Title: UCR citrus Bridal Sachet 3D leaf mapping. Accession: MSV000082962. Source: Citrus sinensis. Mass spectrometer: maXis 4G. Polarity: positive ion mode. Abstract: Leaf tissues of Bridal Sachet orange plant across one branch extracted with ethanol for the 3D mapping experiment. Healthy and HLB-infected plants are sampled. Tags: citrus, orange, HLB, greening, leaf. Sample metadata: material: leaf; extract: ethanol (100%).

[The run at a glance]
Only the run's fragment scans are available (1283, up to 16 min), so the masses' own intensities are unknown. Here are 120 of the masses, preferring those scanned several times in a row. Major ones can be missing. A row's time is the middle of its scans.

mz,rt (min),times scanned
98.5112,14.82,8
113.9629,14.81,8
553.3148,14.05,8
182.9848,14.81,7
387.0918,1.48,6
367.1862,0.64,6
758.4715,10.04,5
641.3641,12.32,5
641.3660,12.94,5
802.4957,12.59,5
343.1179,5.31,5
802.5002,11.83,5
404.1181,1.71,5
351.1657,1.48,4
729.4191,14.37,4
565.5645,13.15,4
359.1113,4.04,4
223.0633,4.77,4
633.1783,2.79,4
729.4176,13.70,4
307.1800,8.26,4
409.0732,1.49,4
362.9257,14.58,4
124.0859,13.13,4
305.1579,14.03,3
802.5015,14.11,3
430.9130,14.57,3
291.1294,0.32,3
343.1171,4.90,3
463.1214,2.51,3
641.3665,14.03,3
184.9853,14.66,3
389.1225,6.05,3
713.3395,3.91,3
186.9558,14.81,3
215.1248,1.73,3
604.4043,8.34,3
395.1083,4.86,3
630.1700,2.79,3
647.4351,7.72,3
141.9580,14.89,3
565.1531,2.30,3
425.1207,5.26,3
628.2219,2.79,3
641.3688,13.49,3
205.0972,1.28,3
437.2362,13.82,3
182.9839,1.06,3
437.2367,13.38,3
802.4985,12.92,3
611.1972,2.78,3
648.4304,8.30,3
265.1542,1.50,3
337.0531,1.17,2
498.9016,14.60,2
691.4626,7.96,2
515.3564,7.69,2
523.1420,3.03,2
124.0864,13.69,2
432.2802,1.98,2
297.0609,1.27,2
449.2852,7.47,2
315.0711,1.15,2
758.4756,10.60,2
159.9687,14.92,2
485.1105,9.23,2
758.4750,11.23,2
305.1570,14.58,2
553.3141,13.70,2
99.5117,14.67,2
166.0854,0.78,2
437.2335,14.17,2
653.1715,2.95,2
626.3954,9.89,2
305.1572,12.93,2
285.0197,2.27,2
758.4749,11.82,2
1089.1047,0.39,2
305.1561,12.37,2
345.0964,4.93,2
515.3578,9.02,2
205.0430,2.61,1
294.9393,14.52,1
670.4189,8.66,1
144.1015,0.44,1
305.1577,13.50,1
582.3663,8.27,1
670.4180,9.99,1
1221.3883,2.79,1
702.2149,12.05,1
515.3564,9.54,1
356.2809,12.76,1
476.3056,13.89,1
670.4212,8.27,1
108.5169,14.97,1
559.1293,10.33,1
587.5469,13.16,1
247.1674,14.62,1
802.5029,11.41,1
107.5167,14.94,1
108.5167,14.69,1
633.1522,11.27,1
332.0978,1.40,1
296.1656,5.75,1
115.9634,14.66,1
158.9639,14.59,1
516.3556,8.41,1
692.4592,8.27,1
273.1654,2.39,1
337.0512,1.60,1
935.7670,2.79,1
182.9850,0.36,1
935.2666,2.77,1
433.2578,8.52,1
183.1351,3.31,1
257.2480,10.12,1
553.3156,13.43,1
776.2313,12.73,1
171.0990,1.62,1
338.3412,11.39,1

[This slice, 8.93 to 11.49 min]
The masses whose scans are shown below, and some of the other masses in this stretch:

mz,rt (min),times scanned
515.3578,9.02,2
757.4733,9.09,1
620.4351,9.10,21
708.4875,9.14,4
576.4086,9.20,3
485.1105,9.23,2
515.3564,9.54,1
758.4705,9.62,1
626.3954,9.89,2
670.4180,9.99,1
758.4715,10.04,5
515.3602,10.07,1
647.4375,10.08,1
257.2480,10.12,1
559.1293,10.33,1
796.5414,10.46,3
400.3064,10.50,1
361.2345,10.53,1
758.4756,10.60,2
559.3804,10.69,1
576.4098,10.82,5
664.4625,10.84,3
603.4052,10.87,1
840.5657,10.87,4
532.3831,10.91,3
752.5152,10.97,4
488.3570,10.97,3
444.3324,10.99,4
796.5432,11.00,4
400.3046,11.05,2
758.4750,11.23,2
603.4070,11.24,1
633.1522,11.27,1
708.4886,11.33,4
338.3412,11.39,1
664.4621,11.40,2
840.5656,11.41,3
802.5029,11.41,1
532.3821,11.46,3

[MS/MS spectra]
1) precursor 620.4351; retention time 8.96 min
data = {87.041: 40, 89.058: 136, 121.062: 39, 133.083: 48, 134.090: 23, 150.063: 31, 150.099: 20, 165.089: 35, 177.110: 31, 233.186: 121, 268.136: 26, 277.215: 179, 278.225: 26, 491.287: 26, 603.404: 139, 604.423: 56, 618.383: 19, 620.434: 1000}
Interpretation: C32H62NO10+; most likely C32H58O10 as [M+NH4]+. No structure assigned.

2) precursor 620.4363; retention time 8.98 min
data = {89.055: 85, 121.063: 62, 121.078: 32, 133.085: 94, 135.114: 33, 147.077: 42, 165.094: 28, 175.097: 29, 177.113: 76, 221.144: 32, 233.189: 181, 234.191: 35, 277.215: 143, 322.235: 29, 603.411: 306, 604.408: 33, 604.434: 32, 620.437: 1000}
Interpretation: [M+NH4]+ of C32H58O10; best candidate, uncertain: Igepal CA, CC(C)(C)CC(C)(C)c1ccc(OCCOCCOCCOCCOCCOCCOCCOCCOCCO)cc1.
Peak formulas, by exact mass:
m/z 620.437 C32H62NO10+ (precursor)
m/z 604.408 C31H58NO10+ (loss of CH4)
m/z 603.411 C32H59O10+ (loss of NH3)
m/z 322.235 C19H32NO3+
m/z 277.215 C18H29O2+
m/z 177.113 C8H17O4+
m/z 175.097 C8H15O4+
m/z 133.085 C6H13O3+
Possible structures for C32H58O10 [M+NH4]+ (probability):
Igepal CA, CC(C)(C)CC(C)(C)c1ccc(OCCOCCOCCOCCOCCOCCOCCOCCOCCO)cc1 (0.55)
CCCCCCCCc1ccc(OCCOCCOCCOCCOCCOCCOCCOCCOCCO)cc1 (0.13)
other (0.32)

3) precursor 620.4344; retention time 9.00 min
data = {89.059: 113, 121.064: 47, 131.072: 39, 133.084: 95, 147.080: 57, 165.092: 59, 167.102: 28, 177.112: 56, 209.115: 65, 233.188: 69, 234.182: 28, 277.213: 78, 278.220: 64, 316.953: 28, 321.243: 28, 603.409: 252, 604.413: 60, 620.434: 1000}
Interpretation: [M+NH4]+ of C32H58O10; best candidate, uncertain: Igepal CA, CC(C)(C)CC(C)(C)c1ccc(OCCOCCOCCOCCOCCOCCOCCOCCOCCO)cc1.
Peak formulas, by exact mass:
m/z 620.434 C32H62NO10+ (precursor)
m/z 603.409 C32H59O10+ (loss of NH3)
m/z 321.243 C20H33O3+
m/z 277.213 C18H29O2+
m/z 209.115 C12H17O3+
m/z 177.112 C8H17O4+
m/z 165.092 C10H13O2+
m/z 147.080 C10H11O+
m/z 133.084 C6H13O3+
m/z 121.064 C8H9O+
m/z 89.059 C4H9O2+
Possible structures for C32H58O10 [M+NH4]+ (probability):
Igepal CA, CC(C)(C)CC(C)(C)c1ccc(OCCOCCOCCOCCOCCOCCOCCOCCOCCO)cc1 (0.55)
CCCCCCCCc1ccc(OCCOCCOCCOCCOCCOCCOCCOCCOCCO)cc1 (0.13)
other (0.32)

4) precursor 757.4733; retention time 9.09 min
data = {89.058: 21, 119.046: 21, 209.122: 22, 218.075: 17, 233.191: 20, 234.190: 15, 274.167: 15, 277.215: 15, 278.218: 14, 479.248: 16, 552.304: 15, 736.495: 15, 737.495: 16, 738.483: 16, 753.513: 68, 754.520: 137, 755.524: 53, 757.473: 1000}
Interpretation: Ion formula probably C38H70NaO13+. This ion alone may not settle the call.

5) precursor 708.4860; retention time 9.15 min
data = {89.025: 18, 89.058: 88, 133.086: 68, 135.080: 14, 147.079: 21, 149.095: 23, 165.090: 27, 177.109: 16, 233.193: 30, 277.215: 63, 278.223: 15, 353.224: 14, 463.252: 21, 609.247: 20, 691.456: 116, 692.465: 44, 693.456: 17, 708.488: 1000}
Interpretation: C36H70NO12+; most likely C36H66O12 as [M+NH4]+. No structure assigned. A better scan would help confirm this.
Peak formulas, by exact mass:
m/z 708.488 C36H70NO12+ (precursor)
m/z 691.456 C36H67O12+ (loss of NH3)
m/z 463.252 C22H39O10+
m/z 353.224 C27H29+
m/z 277.215 C18H29O2+
m/z 165.090 C10H13O2+
m/z 149.095 C10H13O+
m/z 147.079 C10H11O+
m/z 135.080 C9H11O+
m/z 133.086 C6H13O3+
m/z 89.058 C4H9O2+
Possible structures for C36H66O12 [M+NH4]+ (probability):
Octoxynol-11, CC(C)(C)CC(C)(C)c1ccc(OCCOCCOCCOCCOCCOCCOCCOCCOCCOCCOCCO)cc1 (0.25)
CCCCCCCCc1ccc(OCCOCCOCCOCCOCCOCCOCCOCCOCCOCCOCCO)cc1 (0.24)
other (0.51)

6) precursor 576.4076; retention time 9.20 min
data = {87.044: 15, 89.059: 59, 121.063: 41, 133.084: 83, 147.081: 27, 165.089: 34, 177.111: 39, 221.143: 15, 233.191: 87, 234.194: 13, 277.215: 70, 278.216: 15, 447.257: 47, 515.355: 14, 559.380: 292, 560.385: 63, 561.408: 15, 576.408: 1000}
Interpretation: Likely Anapoe-X-114, CC(C)(C)CC(C)(C)c1ccc(OCCOCCOCCOCCOCCOCCOCCOCCO)cc1 (C30H54O9, [M+NH4]+).
Peak formulas, by exact mass:
m/z 576.408 C30H58NO9+ (precursor)
m/z 559.380 C30H55O9+ (loss of NH3)
m/z 515.355 C28H51O8+ from *OCCOCCOCCOCCOCCOCCOCCOc1ccc(C(C)(C)CC(C)(C)C)cc1
m/z 447.257 C22H39O9+ from *c1ccc(OCCOCCOCCOCCOCCOCCOCCOCCO)cc1
m/z 277.215 C18H29O2+ from *CCOCCOc1ccc(C(C)(C)CC(C)(C)C)cc1
m/z 177.111 C8H17O4+ from *CCOCCOCCOCCO
m/z 165.089 C10H13O2+
m/z 147.081 C10H11O+
m/z 133.084 C6H13O3+ from *CCOCCOCCO
m/z 121.063 C8H9O+
m/z 89.059 C4H9O2+ from *CCOCCO
m/z 87.044 C4H7O2+
Possible structures for C30H54O9 [M+NH4]+ (probability):
Anapoe-X-114, CC(C)(C)CC(C)(C)c1ccc(OCCOCCOCCOCCOCCOCCOCCOCCO)cc1 (0.73)
CCCCCCCCc1ccc(OCCOCCOCCOCCOCCOCCOCCOCCO)cc1 (0.04)
other (0.23)

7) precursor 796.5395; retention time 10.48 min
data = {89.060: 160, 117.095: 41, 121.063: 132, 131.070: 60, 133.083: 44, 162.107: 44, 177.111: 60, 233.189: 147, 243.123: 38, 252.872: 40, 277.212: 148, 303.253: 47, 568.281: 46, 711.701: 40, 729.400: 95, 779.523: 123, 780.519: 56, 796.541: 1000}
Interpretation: Ion formula probably C40H78NO14+. A better scan would help confirm this.
Peak formulas, by exact mass:
m/z 796.541 C40H78NO14+ (precursor)
m/z 303.253 C17H35O4+
m/z 243.123 C12H19O5+
m/z 177.111 C8H17O4+
m/z 131.070 C6H11O3+
m/z 121.063 C8H9O+
m/z 89.060 C4H9O2+
Possible structures for C40H74O14 [M+NH4]+ (probability):
Triton X-100.13, CC(C)(C)CC(C)(C)c1ccc(OCCOCCOCCOCCOCCOCCOCCOCCOCCOCCOCCOCCOCCO)cc1 (0.11)
CCCCCCCCc1ccc(OCCOCCOCCOCCOCCOCCOCCOCCOCCOCCOCCOCCOCCO)cc1 (0.08)
other (0.81)

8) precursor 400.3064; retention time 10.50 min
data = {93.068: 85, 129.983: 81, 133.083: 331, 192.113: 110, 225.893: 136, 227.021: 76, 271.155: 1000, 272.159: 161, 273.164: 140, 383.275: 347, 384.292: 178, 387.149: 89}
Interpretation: [M+NH4]+ of C22H38O5; best candidate, uncertain: Triton X-45(n=4), CC(C)(C)CC(C)(C)c1ccc(OCCOCCOCCOCCO)cc1.
Peak formulas, by exact mass:
m/z 383.275 C22H39O5+ (loss of NH3)
m/z 271.155 C14H23O5+
m/z 93.068 C7H9+
Possible structures for C22H38O5 [M+NH4]+ (probability):
Triton X-45(n=4), CC(C)(C)CC(C)(C)c1ccc(OCCOCCOCCOCCO)cc1 (0.52)
other (0.48)

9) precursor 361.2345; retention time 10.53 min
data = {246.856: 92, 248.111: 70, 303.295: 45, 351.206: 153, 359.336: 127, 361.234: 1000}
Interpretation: Ion formula probably C22H33O4+. A better scan would help confirm this.

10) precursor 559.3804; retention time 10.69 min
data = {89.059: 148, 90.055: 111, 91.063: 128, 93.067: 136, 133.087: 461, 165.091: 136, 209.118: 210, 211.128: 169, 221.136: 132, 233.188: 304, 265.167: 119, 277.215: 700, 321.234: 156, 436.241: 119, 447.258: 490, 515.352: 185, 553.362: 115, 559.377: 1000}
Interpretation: Ion formula probably C30H55O9+. This ion alone may not settle the call.
Peak formulas, by exact mass:
m/z 559.377 C30H55O9+ (precursor)
m/z 515.352 C28H51O8+ (loss of C2H4O)
m/z 447.258 C22H39O9+
m/z 277.215 C18H29O2+
m/z 221.136 C10H21O5+
m/z 209.118 C12H17O3+
m/z 165.091 C10H13O2+
m/z 133.087 C6H13O3+
m/z 89.059 C4H9O2+

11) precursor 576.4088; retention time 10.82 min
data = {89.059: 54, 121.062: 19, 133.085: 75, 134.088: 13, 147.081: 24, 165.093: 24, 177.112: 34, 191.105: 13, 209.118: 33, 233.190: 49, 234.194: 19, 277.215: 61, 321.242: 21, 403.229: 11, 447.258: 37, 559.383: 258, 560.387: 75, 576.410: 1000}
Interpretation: Likely Anapoe-X-114, CC(C)(C)CC(C)(C)c1ccc(OCCOCCOCCOCCOCCOCCOCCOCCO)cc1 (C30H54O9, [M+NH4]+).
Peak formulas, by exact mass:
m/z 576.410 C30H58NO9+ (precursor)
m/z 559.383 C30H55O9+ (loss of NH3)
m/z 447.258 C22H39O9+ from *c1ccc(OCCOCCOCCOCCOCCOCCOCCOCCO)cc1
m/z 403.229 C20H35O8+
m/z 277.215 C18H29O2+ from *CCOCCOc1ccc(C(C)(C)CC(C)(C)C)cc1
m/z 209.118 C12H17O3+
m/z 191.105 C12H15O2+
m/z 177.112 C8H17O4+ from *CCOCCOCCOCCO
m/z 147.081 C10H11O+
m/z 133.085 C6H13O3+ from *CCOCCOCCO
m/z 89.059 C4H9O2+ from *CCOCCO
Possible structures for C30H54O9 [M+NH4]+ (probability):
Anapoe-X-114, CC(C)(C)CC(C)(C)c1ccc(OCCOCCOCCOCCOCCOCCOCCOCCO)cc1 (0.74)
CCCCCCCCc1ccc(OCCOCCOCCOCCOCCOCCOCCOCCO)cc1 (0.04)
other (0.22)

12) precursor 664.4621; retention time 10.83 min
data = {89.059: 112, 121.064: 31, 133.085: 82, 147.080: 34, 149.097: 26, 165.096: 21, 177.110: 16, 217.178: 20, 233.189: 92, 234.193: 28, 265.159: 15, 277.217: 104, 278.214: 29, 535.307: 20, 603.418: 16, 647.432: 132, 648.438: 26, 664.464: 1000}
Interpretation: [M+NH4]+ of C34H62O11; best candidate, uncertain: Oxtoxynol-10, CC(C)(C)CC(C)(C)c1ccc(OCCOCCOCCOCCOCCOCCOCCOCCOCCOCCO)cc1.
Peak formulas, by exact mass:
m/z 664.464 C34H66NO11+ (precursor)
m/z 647.432 C34H63O11+ (loss of NH3)
m/z 535.307 C26H47O11+
m/z 277.217 C18H29O2+
m/z 265.159 C19H21O+
m/z 217.178 C12H25O3+
m/z 177.110 C8H17O4+
m/z 147.080 C10H11O+
m/z 133.085 C6H13O3+
m/z 121.064 C8H9O+
m/z 89.059 C4H9O2+
Possible structures for C34H62O11 [M+NH4]+ (probability):
Oxtoxynol-10, CC(C)(C)CC(C)(C)c1ccc(OCCOCCOCCOCCOCCOCCOCCOCCOCCOCCO)cc1 (0.57)
CCCCCCCCc1ccc(OCCOCCOCCOCCOCCOCCOCCOCCOCCOCCO)cc1 (0.10)
CCCCCC(C)(C)c1ccc(OCCOCCOCCOCCOCCOCCOCCOCCOCCOCCO)cc1 (0.04)
other (0.29)

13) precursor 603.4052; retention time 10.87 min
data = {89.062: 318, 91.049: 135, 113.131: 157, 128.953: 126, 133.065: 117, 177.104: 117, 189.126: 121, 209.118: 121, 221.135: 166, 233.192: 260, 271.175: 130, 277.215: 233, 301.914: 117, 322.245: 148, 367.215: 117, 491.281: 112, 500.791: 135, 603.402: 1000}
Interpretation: Ion formula probably C32H59O10+. This ion alone may not settle the call.

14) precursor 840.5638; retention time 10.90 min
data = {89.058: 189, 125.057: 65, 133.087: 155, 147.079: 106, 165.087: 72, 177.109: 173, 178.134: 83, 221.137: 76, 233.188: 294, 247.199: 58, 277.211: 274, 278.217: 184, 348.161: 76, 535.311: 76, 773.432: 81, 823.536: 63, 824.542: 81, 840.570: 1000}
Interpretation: Ion formula probably C42H82NO15+. A better scan would help confirm this.
Peak formulas, by exact mass:
m/z 840.570 C42H82NO15+ (precursor)
m/z 823.536 C42H79O15+ (loss of NH3)
m/z 535.311 C26H47O11+
m/z 221.137 C10H21O5+
m/z 147.079 C10H11O+
m/z 133.087 C6H13O3+
m/z 89.058 C4H9O2+
Possible structures for C42H78O15 [M+NH4]+ (probability):
CCCCCCCCc1ccc(OCCOCCOCCOCCOCCOCCOCCOCCOCCOCCOCCOCCOCCOCCO)cc1 (0.10)
Triton X-100.14, CC(C)(C)CC(C)(C)c1ccc(OCCOCCOCCOCCOCCOCCOCCOCCOCCOCCOCCOCCOCCOCCO)cc1 (0.05)
other (0.85)

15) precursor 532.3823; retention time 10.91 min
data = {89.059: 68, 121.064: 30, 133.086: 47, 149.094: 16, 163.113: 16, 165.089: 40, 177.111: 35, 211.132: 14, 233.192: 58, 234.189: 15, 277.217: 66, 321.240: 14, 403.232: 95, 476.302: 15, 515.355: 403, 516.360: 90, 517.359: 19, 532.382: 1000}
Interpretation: Likely CC(C)(C)CC(C)(C)c1ccc(OCCOCCOCCOCCOCCOCCOCCO)cc1 (C28H50O8, [M+NH4]+). Class: Benzene and substituted derivatives.
Peak formulas, by exact mass:
m/z 532.382 C28H54NO8+ (precursor)
m/z 515.355 C28H51O8+ (loss of NH3)
m/z 403.232 C20H35O8+ from *c1ccc(OCCOCCOCCOCCOCCOCCOCCO)cc1
m/z 277.217 C18H29O2+ from *CCOCCOc1ccc(C(C)(C)CC(C)(C)C)cc1
m/z 165.089 C10H13O2+
m/z 149.094 C10H13O+
m/z 121.064 C8H9O+
Possible structures for C28H50O8 [M+NH4]+ (probability):
CC(C)(C)CC(C)(C)c1ccc(OCCOCCOCCOCCOCCOCCOCCO)cc1 (0.75)
CCCCCC(C)(C)c1ccc(OCCOCCOCCOCCOCCOCCOCCO)cc1 (0.04)
other (0.21)

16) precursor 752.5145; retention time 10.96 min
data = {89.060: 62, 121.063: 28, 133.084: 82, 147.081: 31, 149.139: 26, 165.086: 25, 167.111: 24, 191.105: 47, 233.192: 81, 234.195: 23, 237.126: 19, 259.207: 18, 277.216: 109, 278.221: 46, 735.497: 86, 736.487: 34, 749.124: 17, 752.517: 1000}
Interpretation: Ion formula probably C38H74NO13+.
Peak formulas, by exact mass:
m/z 752.517 C38H74NO13+ (precursor)
m/z 736.487 C37H70NO13+ (loss of CH4)
m/z 277.216 C18H29O2+
m/z 237.126 C17H17O+
m/z 191.105 C12H15O2+
m/z 147.081 C10H11O+
m/z 133.084 C6H13O3+
m/z 89.060 C4H9O2+

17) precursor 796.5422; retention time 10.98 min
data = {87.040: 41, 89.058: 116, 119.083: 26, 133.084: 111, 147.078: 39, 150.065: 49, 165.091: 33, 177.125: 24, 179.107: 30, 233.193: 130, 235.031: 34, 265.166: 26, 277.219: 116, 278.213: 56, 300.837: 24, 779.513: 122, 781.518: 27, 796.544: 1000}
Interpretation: Ion formula probably C40H78NO14+. A better scan would help confirm this.
Peak formulas, by exact mass:
m/z 796.544 C40H78NO14+ (precursor)
m/z 779.513 C40H75O14+ (loss of NH3)
m/z 278.213 C17H28NO2+
m/z 179.107 C11H15O2+
m/z 177.125 C12H17O+
m/z 165.091 C10H13O2+
m/z 89.058 C4H9O2+
Possible structures for C40H74O14 [M+NH4]+ (probability):
Triton X-100.13, CC(C)(C)CC(C)(C)c1ccc(OCCOCCOCCOCCOCCOCCOCCOCCOCCOCCOCCOCCOCCO)cc1 (0.10)
CCCCCCCCc1ccc(OCCOCCOCCOCCOCCOCCOCCOCCOCCOCCOCCOCCOCCO)cc1 (0.07)
other (0.83)

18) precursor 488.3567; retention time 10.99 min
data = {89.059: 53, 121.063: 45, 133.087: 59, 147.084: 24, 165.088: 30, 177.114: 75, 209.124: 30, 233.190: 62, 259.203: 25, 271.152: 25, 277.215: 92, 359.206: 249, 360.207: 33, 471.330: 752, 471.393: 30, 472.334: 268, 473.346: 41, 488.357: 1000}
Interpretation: Likely CC(C)(C)CC(C)(C)c1ccc(OCCOCCOCCOCCOCCOCCO)cc1 (C26H46O7, [M+NH4]+).
Peak formulas, by exact mass:
m/z 488.357 C26H50NO7+ (precursor)
m/z 471.330 C26H47O7+ (loss of NH3)
m/z 359.206 C18H31O7+ from *c1ccc(OCCOCCOCCOCCOCCOCCO)cc1
Possible structures for C26H46O7 [M+NH4]+ (probability):
CC(C)(C)CC(C)(C)c1ccc(OCCOCCOCCOCCOCCOCCO)cc1 (0.75)
other (0.25)

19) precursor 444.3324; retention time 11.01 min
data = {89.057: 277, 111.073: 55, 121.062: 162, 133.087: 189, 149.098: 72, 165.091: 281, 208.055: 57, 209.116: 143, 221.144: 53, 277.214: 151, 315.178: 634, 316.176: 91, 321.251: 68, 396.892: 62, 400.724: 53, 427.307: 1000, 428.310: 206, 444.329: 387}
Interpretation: Likely CC(C)(C)CC(C)(C)c1ccc(OCCOCCOCCOCCOCCO)cc1 (C24H42O6, [M+NH4]+). Class: Benzene and substituted derivatives.
Peak formulas, by exact mass:
m/z 444.329 C24H46NO6+ (precursor)
m/z 427.307 C24H43O6+ (loss of NH3)
m/z 316.176 C15H26NO6+
m/z 315.178 C16H27O6+ from *c1ccc(OCCOCCOCCOCCOCCO)cc1
m/z 209.116 C12H17O3+
m/z 165.091 C10H13O2+
Possible structures for C24H42O6 [M+NH4]+ (probability):
CC(C)(C)CC(C)(C)c1ccc(OCCOCCOCCOCCOCCO)cc1 (0.71)
CCCCCC(C)(C)c1ccc(OCCOCCOCCOCCOCCO)cc1 (0.05)
other (0.24)

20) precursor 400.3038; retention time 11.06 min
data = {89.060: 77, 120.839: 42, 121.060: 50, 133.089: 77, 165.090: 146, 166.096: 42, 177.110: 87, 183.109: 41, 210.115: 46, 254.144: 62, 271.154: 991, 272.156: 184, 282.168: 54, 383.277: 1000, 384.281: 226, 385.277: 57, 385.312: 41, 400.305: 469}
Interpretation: [M+NH4]+ of C22H38O5; best candidate, uncertain: Triton X-45(n=4), CC(C)(C)CC(C)(C)c1ccc(OCCOCCOCCOCCO)cc1. A better scan would help confirm this.
Peak formulas, by exact mass:
m/z 400.305 C22H42NO5+ (precursor)
m/z 383.277 C22H39O5+ (loss of NH3)
m/z 271.154 C14H23O5+
m/z 165.090 C10H13O2+
Possible structures for C22H38O5 [M+NH4]+ (probability):
Triton X-45(n=4), CC(C)(C)CC(C)(C)c1ccc(OCCOCCOCCOCCO)cc1 (0.52)
other (0.48)

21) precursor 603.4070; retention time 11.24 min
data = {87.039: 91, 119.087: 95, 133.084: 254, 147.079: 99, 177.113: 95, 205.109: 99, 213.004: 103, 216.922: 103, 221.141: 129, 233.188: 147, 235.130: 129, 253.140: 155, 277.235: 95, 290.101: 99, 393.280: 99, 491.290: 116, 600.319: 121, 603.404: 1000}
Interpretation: Ion formula probably C32H59O10+. A better scan would help confirm this.

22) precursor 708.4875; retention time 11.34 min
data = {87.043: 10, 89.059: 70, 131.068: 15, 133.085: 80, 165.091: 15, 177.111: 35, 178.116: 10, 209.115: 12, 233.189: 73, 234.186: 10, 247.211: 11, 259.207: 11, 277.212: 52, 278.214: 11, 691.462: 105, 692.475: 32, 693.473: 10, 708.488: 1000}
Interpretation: Ion formula probably C36H70NO12+.
Peak formulas, by exact mass:
m/z 708.488 C36H70NO12+ (precursor)
m/z 691.462 C36H67O12+ (loss of NH3)
m/z 259.207 C18H27O+
m/z 234.186 C15H24NO+
m/z 209.115 C12H17O3+
m/z 177.111 C8H17O4+
m/z 165.091 C10H13O2+
m/z 133.085 C6H13O3+
m/z 89.059 C4H9O2+
m/z 87.043 C4H7O2+
Possible structures for C36H66O12 [M+NH4]+ (probability):
Octoxynol-11, CC(C)(C)CC(C)(C)c1ccc(OCCOCCOCCOCCOCCOCCOCCOCCOCCOCCOCCO)cc1 (0.20)
CCCCCCCCc1ccc(OCCOCCOCCOCCOCCOCCOCCOCCOCCOCCOCCO)cc1 (0.05)
other (0.75)

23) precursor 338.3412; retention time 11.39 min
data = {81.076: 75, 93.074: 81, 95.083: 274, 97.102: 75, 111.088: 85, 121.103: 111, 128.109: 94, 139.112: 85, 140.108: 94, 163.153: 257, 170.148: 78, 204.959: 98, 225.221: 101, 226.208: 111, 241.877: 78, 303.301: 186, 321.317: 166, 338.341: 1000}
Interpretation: Composition C22H44NO+; not identified further.

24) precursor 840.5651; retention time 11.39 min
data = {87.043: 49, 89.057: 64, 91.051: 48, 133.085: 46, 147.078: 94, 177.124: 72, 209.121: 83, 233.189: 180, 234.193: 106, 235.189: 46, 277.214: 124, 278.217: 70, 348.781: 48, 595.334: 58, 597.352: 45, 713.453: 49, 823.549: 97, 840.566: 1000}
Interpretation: Composition C42H82NO15+; not identified further. A better scan would help confirm this.

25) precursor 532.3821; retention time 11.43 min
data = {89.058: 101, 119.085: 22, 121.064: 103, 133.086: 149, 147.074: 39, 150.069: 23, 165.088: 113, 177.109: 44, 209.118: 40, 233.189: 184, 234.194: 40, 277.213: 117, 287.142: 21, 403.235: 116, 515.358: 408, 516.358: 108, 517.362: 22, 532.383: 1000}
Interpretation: Likely CC(C)(C)CC(C)(C)c1ccc(OCCOCCOCCOCCOCCOCCOCCO)cc1 (C28H50O8, [M+NH4]+).
Peak formulas, by exact mass:
m/z 532.383 C28H54NO8+ (precursor)
m/z 515.358 C28H51O8+ (loss of NH3)
m/z 403.235 C20H35O8+ from *c1ccc(OCCOCCOCCOCCOCCOCCOCCO)cc1
m/z 277.213 C18H29O2+ from *CCOCCOc1ccc(C(C)(C)CC(C)(C)C)cc1
m/z 209.118 C12H17O3+
m/z 121.064 C8H9O+
m/z 119.085 C9H11+
Possible structures for C28H50O8 [M+NH4]+ (probability):
CC(C)(C)CC(C)(C)c1ccc(OCCOCCOCCOCCOCCOCCOCCO)cc1 (0.75)
CCCCCC(C)(C)c1ccc(OCCOCCOCCOCCOCCOCCOCCO)cc1 (0.04)
other (0.21)

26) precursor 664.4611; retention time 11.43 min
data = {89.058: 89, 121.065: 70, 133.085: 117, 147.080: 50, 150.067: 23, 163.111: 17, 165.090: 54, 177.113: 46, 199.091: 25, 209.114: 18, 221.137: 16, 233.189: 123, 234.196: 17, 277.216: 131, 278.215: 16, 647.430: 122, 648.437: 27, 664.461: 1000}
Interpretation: [M+NH4]+ of C34H62O11; best candidate, uncertain: Oxtoxynol-10, CC(C)(C)CC(C)(C)c1ccc(OCCOCCOCCOCCOCCOCCOCCOCCOCCOCCO)cc1. Class: Benzene and substituted derivatives.
Peak formulas, by exact mass:
m/z 664.461 C34H66NO11+ (precursor)
m/z 647.430 C34H63O11+ (loss of NH3)
m/z 277.216 C18H29O2+
m/z 221.137 C10H21O5+
m/z 209.114 C12H17O3+
m/z 177.113 C8H17O4+
m/z 165.090 C10H13O2+
m/z 163.111 C11H15O+
m/z 147.080 C10H11O+
m/z 133.085 C6H13O3+
m/z 121.065 C8H9O+
m/z 89.058 C4H9O2+
Possible structures for C34H62O11 [M+NH4]+ (probability):
Oxtoxynol-10, CC(C)(C)CC(C)(C)c1ccc(OCCOCCOCCOCCOCCOCCOCCOCCOCCOCCO)cc1 (0.57)
CCCCCCCCc1ccc(OCCOCCOCCOCCOCCOCCOCCOCCOCCOCCO)cc1 (0.10)
CCCCCC(C)(C)c1ccc(OCCOCCOCCOCCOCCOCCOCCOCCOCCOCCO)cc1 (0.04)
other (0.29)

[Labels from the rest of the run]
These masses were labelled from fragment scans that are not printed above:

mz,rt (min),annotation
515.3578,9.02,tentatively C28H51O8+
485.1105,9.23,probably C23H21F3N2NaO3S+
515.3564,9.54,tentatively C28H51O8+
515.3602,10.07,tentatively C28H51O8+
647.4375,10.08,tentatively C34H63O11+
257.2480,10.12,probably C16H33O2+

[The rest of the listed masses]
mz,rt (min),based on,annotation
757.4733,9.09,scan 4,tentatively C38H70NaO13+
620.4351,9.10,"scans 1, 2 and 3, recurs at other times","tentatively Igepal CA, C32H58O10 [M+NH4]+, usually a lab contaminant (perhaps background, or a peak's tail)"
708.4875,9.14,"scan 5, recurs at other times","probably C36H66O12 [M+NH4]+ (perhaps background, or a peak's tail)"
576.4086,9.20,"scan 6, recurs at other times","likely Anapoe-X-114, C30H54O9 [M+NH4]+, usually a lab contaminant (perhaps background, or a peak's tail)"
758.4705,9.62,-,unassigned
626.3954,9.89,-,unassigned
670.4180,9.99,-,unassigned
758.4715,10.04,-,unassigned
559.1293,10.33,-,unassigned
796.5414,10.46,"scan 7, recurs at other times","tentatively C40H78NO14+ (perhaps background, or a peak's tail)"
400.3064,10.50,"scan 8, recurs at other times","tentatively Triton X-45(n=4), C22H38O5 [M+NH4]+, usually a lab contaminant (perhaps background, or a peak's tail)"
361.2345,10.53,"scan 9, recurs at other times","tentatively C22H33O4+ (perhaps background, or a peak's tail)"
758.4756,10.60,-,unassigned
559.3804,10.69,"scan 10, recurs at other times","tentatively C30H55O9+ (perhaps background, or a peak's tail)"
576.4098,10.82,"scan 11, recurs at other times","likely Anapoe-X-114, C30H54O9 [M+NH4]+, usually a lab contaminant (perhaps background, or a peak's tail)"
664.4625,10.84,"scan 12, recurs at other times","tentatively Oxtoxynol-10, C34H62O11 [M+NH4]+, usually a lab contaminant (perhaps background, or a peak's tail)"
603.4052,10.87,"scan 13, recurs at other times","tentatively C32H59O10+ (perhaps background, or a peak's tail)"
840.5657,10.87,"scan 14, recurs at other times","tentatively C42H82NO15+ (perhaps background, or a peak's tail)"
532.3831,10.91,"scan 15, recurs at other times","likely CC(C)(C)CC(C)(C)c1ccc(OCCOCCOCCOCCOCCOCCOCCO)cc1, C28H50O8 [M+NH4]+, usually a lab contaminant (perhaps background, or a peak's tail)"
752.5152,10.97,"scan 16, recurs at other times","tentatively C38H74NO13+ (perhaps background, or a peak's tail)"
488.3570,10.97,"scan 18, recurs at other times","likely CC(C)(C)CC(C)(C)c1ccc(OCCOCCOCCOCCOCCOCCO)cc1, C26H46O7 [M+NH4]+, usually a lab contaminant (perhaps background, or a peak's tail)"
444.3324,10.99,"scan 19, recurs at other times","likely CC(C)(C)CC(C)(C)c1ccc(OCCOCCOCCOCCOCCO)cc1, C24H42O6 [M+NH4]+, usually a lab contaminant (perhaps background, or a peak's tail)"
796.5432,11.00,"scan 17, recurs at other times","tentatively C40H78NO14+ (perhaps background, or a peak's tail)"
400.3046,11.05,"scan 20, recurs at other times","tentatively Triton X-45(n=4), C22H38O5 [M+NH4]+, usually a lab contaminant (perhaps background, or a peak's tail)"
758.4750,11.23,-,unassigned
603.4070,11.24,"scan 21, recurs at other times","tentatively C32H59O10+ (perhaps background, or a peak's tail)"
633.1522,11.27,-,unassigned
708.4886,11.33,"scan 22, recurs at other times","tentatively C36H70NO12+ (perhaps background, or a peak's tail)"
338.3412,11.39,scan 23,probably C22H44NO+
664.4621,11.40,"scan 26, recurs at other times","tentatively Oxtoxynol-10, C34H62O11 [M+NH4]+, usually a lab contaminant (perhaps background, or a peak's tail)"
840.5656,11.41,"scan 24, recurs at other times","probably C42H82NO15+ (perhaps background, or a peak's tail)"
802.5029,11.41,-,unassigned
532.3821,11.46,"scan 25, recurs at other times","likely CC(C)(C)CC(C)(C)c1ccc(OCCOCCOCCOCCOCCOCCOCCO)cc1, C28H50O8 [M+NH4]+, usually a lab contaminant (perhaps background, or a peak's tail)"